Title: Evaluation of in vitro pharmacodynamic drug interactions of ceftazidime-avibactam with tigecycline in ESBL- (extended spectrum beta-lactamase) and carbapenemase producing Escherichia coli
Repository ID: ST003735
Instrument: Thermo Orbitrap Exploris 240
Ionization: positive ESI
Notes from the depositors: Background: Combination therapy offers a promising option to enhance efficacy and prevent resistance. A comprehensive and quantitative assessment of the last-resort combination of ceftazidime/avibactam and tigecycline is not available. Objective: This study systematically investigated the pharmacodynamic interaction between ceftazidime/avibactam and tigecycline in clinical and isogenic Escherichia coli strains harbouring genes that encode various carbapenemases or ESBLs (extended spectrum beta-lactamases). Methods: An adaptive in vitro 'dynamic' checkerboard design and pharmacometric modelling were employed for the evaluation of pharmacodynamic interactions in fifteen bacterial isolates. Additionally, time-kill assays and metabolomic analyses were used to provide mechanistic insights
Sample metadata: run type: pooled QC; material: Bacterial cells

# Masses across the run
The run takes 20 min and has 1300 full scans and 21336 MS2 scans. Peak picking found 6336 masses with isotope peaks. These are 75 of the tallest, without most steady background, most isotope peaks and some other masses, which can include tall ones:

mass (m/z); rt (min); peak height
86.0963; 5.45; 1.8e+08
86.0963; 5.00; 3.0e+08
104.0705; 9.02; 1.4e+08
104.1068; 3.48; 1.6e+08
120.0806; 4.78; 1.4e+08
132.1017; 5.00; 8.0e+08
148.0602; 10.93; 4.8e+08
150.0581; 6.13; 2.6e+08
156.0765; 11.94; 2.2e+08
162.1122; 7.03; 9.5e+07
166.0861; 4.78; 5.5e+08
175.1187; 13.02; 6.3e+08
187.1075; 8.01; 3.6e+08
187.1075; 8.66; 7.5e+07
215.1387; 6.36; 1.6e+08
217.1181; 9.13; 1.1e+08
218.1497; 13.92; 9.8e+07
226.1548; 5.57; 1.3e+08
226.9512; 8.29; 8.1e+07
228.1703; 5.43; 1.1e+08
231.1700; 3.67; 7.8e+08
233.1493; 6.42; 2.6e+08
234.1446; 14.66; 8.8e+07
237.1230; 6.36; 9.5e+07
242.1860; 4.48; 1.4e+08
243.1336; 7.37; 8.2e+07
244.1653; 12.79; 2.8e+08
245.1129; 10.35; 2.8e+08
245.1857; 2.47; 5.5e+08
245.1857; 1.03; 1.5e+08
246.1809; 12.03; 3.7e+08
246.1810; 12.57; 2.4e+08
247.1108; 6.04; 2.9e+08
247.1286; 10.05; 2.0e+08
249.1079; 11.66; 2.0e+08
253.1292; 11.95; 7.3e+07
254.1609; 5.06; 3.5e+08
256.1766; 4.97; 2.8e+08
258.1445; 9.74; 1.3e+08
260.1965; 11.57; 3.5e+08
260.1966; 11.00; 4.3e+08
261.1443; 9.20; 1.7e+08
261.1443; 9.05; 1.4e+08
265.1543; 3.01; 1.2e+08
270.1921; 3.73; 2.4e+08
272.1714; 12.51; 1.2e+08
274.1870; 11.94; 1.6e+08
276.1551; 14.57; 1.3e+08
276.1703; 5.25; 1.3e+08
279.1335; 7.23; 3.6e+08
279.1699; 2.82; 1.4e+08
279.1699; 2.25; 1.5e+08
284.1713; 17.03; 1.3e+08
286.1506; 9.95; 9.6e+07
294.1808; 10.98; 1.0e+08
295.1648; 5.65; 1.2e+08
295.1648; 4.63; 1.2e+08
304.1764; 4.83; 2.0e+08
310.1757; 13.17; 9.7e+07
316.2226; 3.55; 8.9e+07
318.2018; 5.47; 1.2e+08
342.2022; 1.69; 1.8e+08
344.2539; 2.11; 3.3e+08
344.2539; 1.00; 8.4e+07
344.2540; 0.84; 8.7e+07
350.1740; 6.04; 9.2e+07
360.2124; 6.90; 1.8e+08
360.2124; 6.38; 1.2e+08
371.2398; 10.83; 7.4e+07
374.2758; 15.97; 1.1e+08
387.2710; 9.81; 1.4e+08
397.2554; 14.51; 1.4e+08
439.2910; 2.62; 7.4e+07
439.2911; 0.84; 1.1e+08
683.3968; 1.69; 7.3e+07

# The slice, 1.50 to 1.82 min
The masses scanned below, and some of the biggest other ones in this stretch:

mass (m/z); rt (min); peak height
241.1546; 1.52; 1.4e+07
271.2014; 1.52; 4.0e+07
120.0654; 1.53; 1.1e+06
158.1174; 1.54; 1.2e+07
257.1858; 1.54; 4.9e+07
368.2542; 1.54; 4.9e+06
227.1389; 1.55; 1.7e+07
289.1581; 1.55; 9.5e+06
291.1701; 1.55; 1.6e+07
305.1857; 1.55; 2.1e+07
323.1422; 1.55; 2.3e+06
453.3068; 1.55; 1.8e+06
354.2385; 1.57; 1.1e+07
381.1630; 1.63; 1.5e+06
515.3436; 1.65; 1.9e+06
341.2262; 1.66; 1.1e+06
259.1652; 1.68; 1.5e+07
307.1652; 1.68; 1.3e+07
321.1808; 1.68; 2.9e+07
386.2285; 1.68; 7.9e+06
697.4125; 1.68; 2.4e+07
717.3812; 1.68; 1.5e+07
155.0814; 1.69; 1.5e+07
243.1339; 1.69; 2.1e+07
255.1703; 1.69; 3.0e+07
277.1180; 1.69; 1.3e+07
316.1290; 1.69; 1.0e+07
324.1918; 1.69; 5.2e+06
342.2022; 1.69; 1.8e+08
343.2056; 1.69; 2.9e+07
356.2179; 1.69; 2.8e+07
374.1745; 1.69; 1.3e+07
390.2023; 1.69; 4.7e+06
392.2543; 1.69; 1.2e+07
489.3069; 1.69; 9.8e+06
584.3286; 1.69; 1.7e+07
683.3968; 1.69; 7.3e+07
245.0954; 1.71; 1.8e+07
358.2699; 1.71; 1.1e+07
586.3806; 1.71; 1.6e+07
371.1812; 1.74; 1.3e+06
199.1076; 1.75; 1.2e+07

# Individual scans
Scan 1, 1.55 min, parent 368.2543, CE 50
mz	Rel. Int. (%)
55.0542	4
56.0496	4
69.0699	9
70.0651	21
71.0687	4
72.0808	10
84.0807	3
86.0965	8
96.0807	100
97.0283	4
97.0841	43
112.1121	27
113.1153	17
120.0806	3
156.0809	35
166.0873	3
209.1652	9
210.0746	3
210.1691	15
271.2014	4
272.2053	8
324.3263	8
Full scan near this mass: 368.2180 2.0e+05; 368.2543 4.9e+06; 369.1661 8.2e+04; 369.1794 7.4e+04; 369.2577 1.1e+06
Ion C19H34N3O4+, likely [M+H]+ of C19H33N3O4; structure open. Likely class: Carboxylic acids and derivatives. This scan alone may not settle the call.
Assigned peaks:
271.2014 = C14H27N2O3+ (loss of C5H7NO)
209.1652 = C12H21N2O+
156.0809 = C11H10N+
112.1121 = C7H14N+
96.0807 = C6H10N+
86.0965 = C5H12N+
72.0808 = C4H10N+
70.0651 = C4H8N+
69.0699 = C5H9+

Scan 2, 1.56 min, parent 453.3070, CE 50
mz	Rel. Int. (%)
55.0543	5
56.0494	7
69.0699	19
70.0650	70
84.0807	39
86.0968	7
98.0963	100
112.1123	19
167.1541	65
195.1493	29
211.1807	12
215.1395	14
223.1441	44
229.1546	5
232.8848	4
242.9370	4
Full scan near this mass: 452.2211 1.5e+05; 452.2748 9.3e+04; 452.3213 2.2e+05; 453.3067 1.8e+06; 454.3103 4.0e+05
Tentative composition C23H41N4O5+.
Assigned peaks:
229.1546 = C11H21N2O3+
223.1441 = C12H19N2O2+
215.1395 = C10H19N2O3+
211.1807 = C12H23N2O+
195.1493 = C11H19N2O+
167.1541 = C10H19N2+
112.1123 = C7H14N+
98.0963 = C6H12N+
86.0968 = C5H12N+
84.0807 = C5H10N+
70.0650 = C4H8N+
69.0699 = C5H9+
56.0494 = C3H6N+
55.0543 = C4H7+

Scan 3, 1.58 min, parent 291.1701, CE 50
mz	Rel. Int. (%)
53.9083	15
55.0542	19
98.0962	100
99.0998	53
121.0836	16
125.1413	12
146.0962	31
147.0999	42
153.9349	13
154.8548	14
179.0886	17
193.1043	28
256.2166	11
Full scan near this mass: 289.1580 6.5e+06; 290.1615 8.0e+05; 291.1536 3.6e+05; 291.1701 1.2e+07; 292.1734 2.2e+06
Ion formula C16H23N2O3+; adduct and structure open. This scan alone may not settle the call. Much of the strong signal is not assigned to this ion.

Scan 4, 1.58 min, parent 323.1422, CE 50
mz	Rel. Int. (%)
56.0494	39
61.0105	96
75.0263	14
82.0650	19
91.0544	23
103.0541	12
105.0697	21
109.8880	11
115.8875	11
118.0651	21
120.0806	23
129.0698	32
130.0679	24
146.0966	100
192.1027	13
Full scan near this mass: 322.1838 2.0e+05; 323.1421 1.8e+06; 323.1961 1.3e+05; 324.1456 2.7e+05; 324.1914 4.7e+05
Ion C16H23N2O3S+, likely [M+H]+ of C16H22N2O3S; structure open. Likely class: Carboxylic acids and derivatives.
Assigned peaks:
146.0966 = C10H12N+
130.0679 = C6H12NS+
129.0698 = C10H9+
120.0806 = C8H10N+
118.0651 = C8H8N+
105.0697 = C8H9+
103.0541 = C8H7+
91.0544 = C7H7+
82.0650 = C5H8N+
75.0263 = C3H7S+
61.0105 = C2H5S+
56.0494 = C3H6N+

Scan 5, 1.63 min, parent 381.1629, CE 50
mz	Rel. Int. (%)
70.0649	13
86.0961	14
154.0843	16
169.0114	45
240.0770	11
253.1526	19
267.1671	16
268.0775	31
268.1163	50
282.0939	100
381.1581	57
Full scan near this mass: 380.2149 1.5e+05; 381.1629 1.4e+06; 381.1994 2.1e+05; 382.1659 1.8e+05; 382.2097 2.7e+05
Small ions: 86.0961 C5H12N+, 70.0649 C4H8N+.

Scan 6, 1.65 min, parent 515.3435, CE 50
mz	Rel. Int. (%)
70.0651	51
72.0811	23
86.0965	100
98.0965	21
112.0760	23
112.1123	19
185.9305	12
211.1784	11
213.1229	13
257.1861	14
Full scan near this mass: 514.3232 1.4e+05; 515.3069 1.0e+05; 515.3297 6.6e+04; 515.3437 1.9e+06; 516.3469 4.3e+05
Small ions: 112.1123 C7H14N+, 112.0760 C6H10NO+, 98.0965 C6H12N+, 86.0965 C5H12N+, 72.0811 C4H10N+, 70.0651 C4H8N+. Candidate ion formulas, none certain: C25H47N4O7+ 0.18.

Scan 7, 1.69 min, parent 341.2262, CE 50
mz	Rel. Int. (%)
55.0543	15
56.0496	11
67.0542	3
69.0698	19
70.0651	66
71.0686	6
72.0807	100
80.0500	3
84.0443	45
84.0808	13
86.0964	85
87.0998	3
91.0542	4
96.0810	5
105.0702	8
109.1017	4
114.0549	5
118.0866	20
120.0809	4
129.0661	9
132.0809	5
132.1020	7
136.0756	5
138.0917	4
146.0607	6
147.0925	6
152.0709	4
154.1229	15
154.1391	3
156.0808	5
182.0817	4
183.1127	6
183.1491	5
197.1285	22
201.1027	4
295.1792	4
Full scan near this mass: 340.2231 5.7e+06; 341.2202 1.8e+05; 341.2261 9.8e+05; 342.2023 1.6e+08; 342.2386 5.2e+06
Tentative composition C17H30N3O4+. The selected precursor is its M+1 isotope peak. The spectrum may be mixed.

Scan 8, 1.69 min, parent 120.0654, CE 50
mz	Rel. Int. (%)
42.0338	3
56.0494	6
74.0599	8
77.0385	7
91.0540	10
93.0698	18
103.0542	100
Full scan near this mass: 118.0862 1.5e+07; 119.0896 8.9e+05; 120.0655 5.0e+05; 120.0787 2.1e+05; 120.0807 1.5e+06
Ion formula C4H10NO3+; adduct and structure open. The spectrum may be mixed.

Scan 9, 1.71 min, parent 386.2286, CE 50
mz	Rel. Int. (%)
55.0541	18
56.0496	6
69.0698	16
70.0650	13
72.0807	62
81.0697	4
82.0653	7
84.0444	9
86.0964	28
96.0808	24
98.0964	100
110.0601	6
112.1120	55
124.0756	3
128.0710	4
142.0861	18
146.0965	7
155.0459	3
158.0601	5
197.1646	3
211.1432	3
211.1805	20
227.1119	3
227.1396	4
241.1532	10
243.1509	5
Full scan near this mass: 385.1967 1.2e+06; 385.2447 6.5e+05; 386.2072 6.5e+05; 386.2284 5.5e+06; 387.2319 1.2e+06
Tentative composition C18H32N3O6+.
Assigned peaks:
211.1805 = C12H23N2O+
158.0601 = C10H8NO+
146.0965 = C10H12N+
142.0861 = C7H12NO2+
112.1120 = C7H14N+
110.0601 = C6H8NO+
98.0964 = C6H12N+
96.0808 = C6H10N+
86.0964 = C5H12N+
84.0444 = C4H6NO+
82.0653 = C5H8N+
72.0807 = C4H10N+
70.0650 = C4H8N+
69.0698 = C5H9+
56.0496 = C3H6N+
55.0541 = C4H7+

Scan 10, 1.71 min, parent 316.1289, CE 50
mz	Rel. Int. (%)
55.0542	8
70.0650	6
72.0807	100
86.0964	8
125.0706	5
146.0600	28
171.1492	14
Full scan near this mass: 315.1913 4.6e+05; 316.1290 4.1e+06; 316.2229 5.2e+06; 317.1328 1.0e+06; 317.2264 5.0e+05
Tentative composition C16H18N3O4+. The spectrum may be mixed.
Assigned peaks:
146.0600 = C9H8NO+
125.0706 = C6H9N2O+
86.0964 = C5H12N+
72.0807 = C4H10N+
70.0650 = C4H8N+
55.0542 = C4H7+
Candidates for C16H17N3O4 [M+H]+, with the chance of each:
0.19 Asperochramide D, O=C1NC(CC2(O)C(=O)Nc3ccccc32)C(=O)N2CCCC12
0.81 not listed

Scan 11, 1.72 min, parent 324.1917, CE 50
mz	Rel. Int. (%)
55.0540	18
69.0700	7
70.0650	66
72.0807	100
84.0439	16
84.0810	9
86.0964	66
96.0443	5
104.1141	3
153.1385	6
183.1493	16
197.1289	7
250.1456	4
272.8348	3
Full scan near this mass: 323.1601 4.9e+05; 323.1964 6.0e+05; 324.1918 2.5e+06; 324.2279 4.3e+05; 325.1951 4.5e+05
Tentative composition C16H26N3O4+.
Assigned peaks:
197.1289 = C10H17N2O2+
183.1493 = C10H19N2O+
153.1385 = C9H17N2+
96.0443 = C5H6NO+
86.0964 = C5H12N+
84.0810 = C5H10N+
84.0439 = C4H6NO+
72.0807 = C4H10N+
70.0650 = C4H8N+
69.0700 = C5H9+
55.0540 = C4H7+

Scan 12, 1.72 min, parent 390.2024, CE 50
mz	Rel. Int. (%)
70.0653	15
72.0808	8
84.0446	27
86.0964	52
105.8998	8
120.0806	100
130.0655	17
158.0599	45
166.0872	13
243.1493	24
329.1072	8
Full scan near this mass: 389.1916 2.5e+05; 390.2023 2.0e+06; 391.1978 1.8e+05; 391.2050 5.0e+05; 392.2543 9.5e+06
Candidate ion formulas, none certain: C20H28N3O5+ 0.67. The first would be C20H27N3O5 as [M+H]+. Under C20H28N3O5+: assigned ions: 243.1493 C15H19N2O+, 158.0599 C10H8NO+, 130.0655 C9H8N+, 120.0806 C8H10N+, 86.0964 C5H12N+, 84.0446 C4H6NO+, 72.0808 C4H10N+, 70.0653 C4H8N+.

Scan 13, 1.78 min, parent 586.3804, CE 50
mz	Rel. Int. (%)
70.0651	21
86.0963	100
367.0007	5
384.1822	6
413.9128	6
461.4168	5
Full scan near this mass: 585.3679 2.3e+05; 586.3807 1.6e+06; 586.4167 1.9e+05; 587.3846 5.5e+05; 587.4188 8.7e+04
Small ions: 86.0963 C5H12N+, 70.0651 C4H8N+.

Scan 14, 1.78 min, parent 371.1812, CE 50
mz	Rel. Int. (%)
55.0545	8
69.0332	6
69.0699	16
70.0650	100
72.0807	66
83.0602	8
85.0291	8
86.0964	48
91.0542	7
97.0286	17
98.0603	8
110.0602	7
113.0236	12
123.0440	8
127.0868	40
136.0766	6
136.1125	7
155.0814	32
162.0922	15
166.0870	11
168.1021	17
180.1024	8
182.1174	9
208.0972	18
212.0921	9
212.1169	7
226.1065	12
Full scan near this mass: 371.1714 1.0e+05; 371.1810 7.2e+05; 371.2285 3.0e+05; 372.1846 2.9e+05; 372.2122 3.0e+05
Tentative composition C17H27N2O7+.
Assigned peaks:
226.1065 = C11H16NO4+
212.0921 = C10H14NO4+
208.0972 = C11H14NO3+
182.1174 = C10H16NO2+
180.1024 = C10H14NO2+
168.1021 = C9H14NO2+
166.0870 = C9H12NO2+
162.0922 = C10H12NO+
155.0814 = C7H11N2O2+
136.1125 = C9H14N+
127.0868 = C6H11N2O+
123.0440 = C7H7O2+
113.0236 = C5H5O3+
110.0602 = C6H8NO+
98.0603 = C5H8NO+
97.0286 = C5H5O2+
91.0542 = C7H7+
86.0964 = C5H12N+
85.0291 = C4H5O2+
83.0602 = C4H7N2+
72.0807 = C4H10N+
70.0650 = C4H8N+
69.0699 = C5H9+
69.0332 = C4H5O+
55.0545 = C4H7+

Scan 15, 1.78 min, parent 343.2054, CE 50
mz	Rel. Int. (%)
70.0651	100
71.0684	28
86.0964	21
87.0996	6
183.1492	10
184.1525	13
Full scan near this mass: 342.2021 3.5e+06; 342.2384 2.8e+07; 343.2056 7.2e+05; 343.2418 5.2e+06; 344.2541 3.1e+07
Ion C16H28N3O5+, likely [M+H]+ of C16H27N3O5; structure open. Likely class: Carboxylic acids and derivatives. The selected precursor is its M+1 isotope peak. The spectrum may be mixed.

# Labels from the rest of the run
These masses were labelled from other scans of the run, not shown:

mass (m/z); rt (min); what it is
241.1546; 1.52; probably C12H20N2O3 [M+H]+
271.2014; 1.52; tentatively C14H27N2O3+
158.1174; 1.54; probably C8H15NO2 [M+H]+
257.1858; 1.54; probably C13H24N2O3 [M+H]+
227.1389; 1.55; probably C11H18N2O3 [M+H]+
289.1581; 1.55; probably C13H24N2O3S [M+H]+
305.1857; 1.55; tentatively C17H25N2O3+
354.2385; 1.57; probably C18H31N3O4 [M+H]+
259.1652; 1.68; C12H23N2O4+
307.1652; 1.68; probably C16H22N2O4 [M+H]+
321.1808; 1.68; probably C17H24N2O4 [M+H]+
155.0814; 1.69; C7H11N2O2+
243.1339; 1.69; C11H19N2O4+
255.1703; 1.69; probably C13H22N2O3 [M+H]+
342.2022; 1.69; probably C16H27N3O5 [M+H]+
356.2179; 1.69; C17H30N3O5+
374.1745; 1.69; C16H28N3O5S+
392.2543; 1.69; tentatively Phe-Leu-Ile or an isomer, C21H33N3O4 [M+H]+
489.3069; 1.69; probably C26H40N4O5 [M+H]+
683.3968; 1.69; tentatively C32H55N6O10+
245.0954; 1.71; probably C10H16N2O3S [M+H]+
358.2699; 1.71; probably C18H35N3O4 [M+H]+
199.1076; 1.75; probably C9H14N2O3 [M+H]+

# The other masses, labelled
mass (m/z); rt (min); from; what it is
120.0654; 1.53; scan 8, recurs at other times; probably C4H10NO3+ (the spectrum may be mixed) (perhaps background, or a peak's tail)
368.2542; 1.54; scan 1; probably C19H33N3O4 [M+H]+
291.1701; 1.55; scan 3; probably C16H23N2O3+ (the spectrum may be mixed)
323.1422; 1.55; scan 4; probably C16H22N2O3S [M+H]+
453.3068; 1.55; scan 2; tentatively C23H41N4O5+
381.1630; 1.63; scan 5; not assigned
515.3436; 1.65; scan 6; not assigned
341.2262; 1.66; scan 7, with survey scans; probably an isotope peak of 340.2230
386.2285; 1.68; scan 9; tentatively C18H32N3O6+
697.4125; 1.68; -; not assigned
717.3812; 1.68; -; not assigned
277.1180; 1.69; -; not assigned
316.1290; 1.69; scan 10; tentatively C16H18N3O4+ (the spectrum may be mixed)
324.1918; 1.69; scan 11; tentatively C16H26N3O4+
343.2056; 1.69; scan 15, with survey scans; probably an isotope peak of 342.2022
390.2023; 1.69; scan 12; not assigned
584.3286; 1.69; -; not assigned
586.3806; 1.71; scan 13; not assigned
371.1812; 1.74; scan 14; tentatively C17H27N2O7+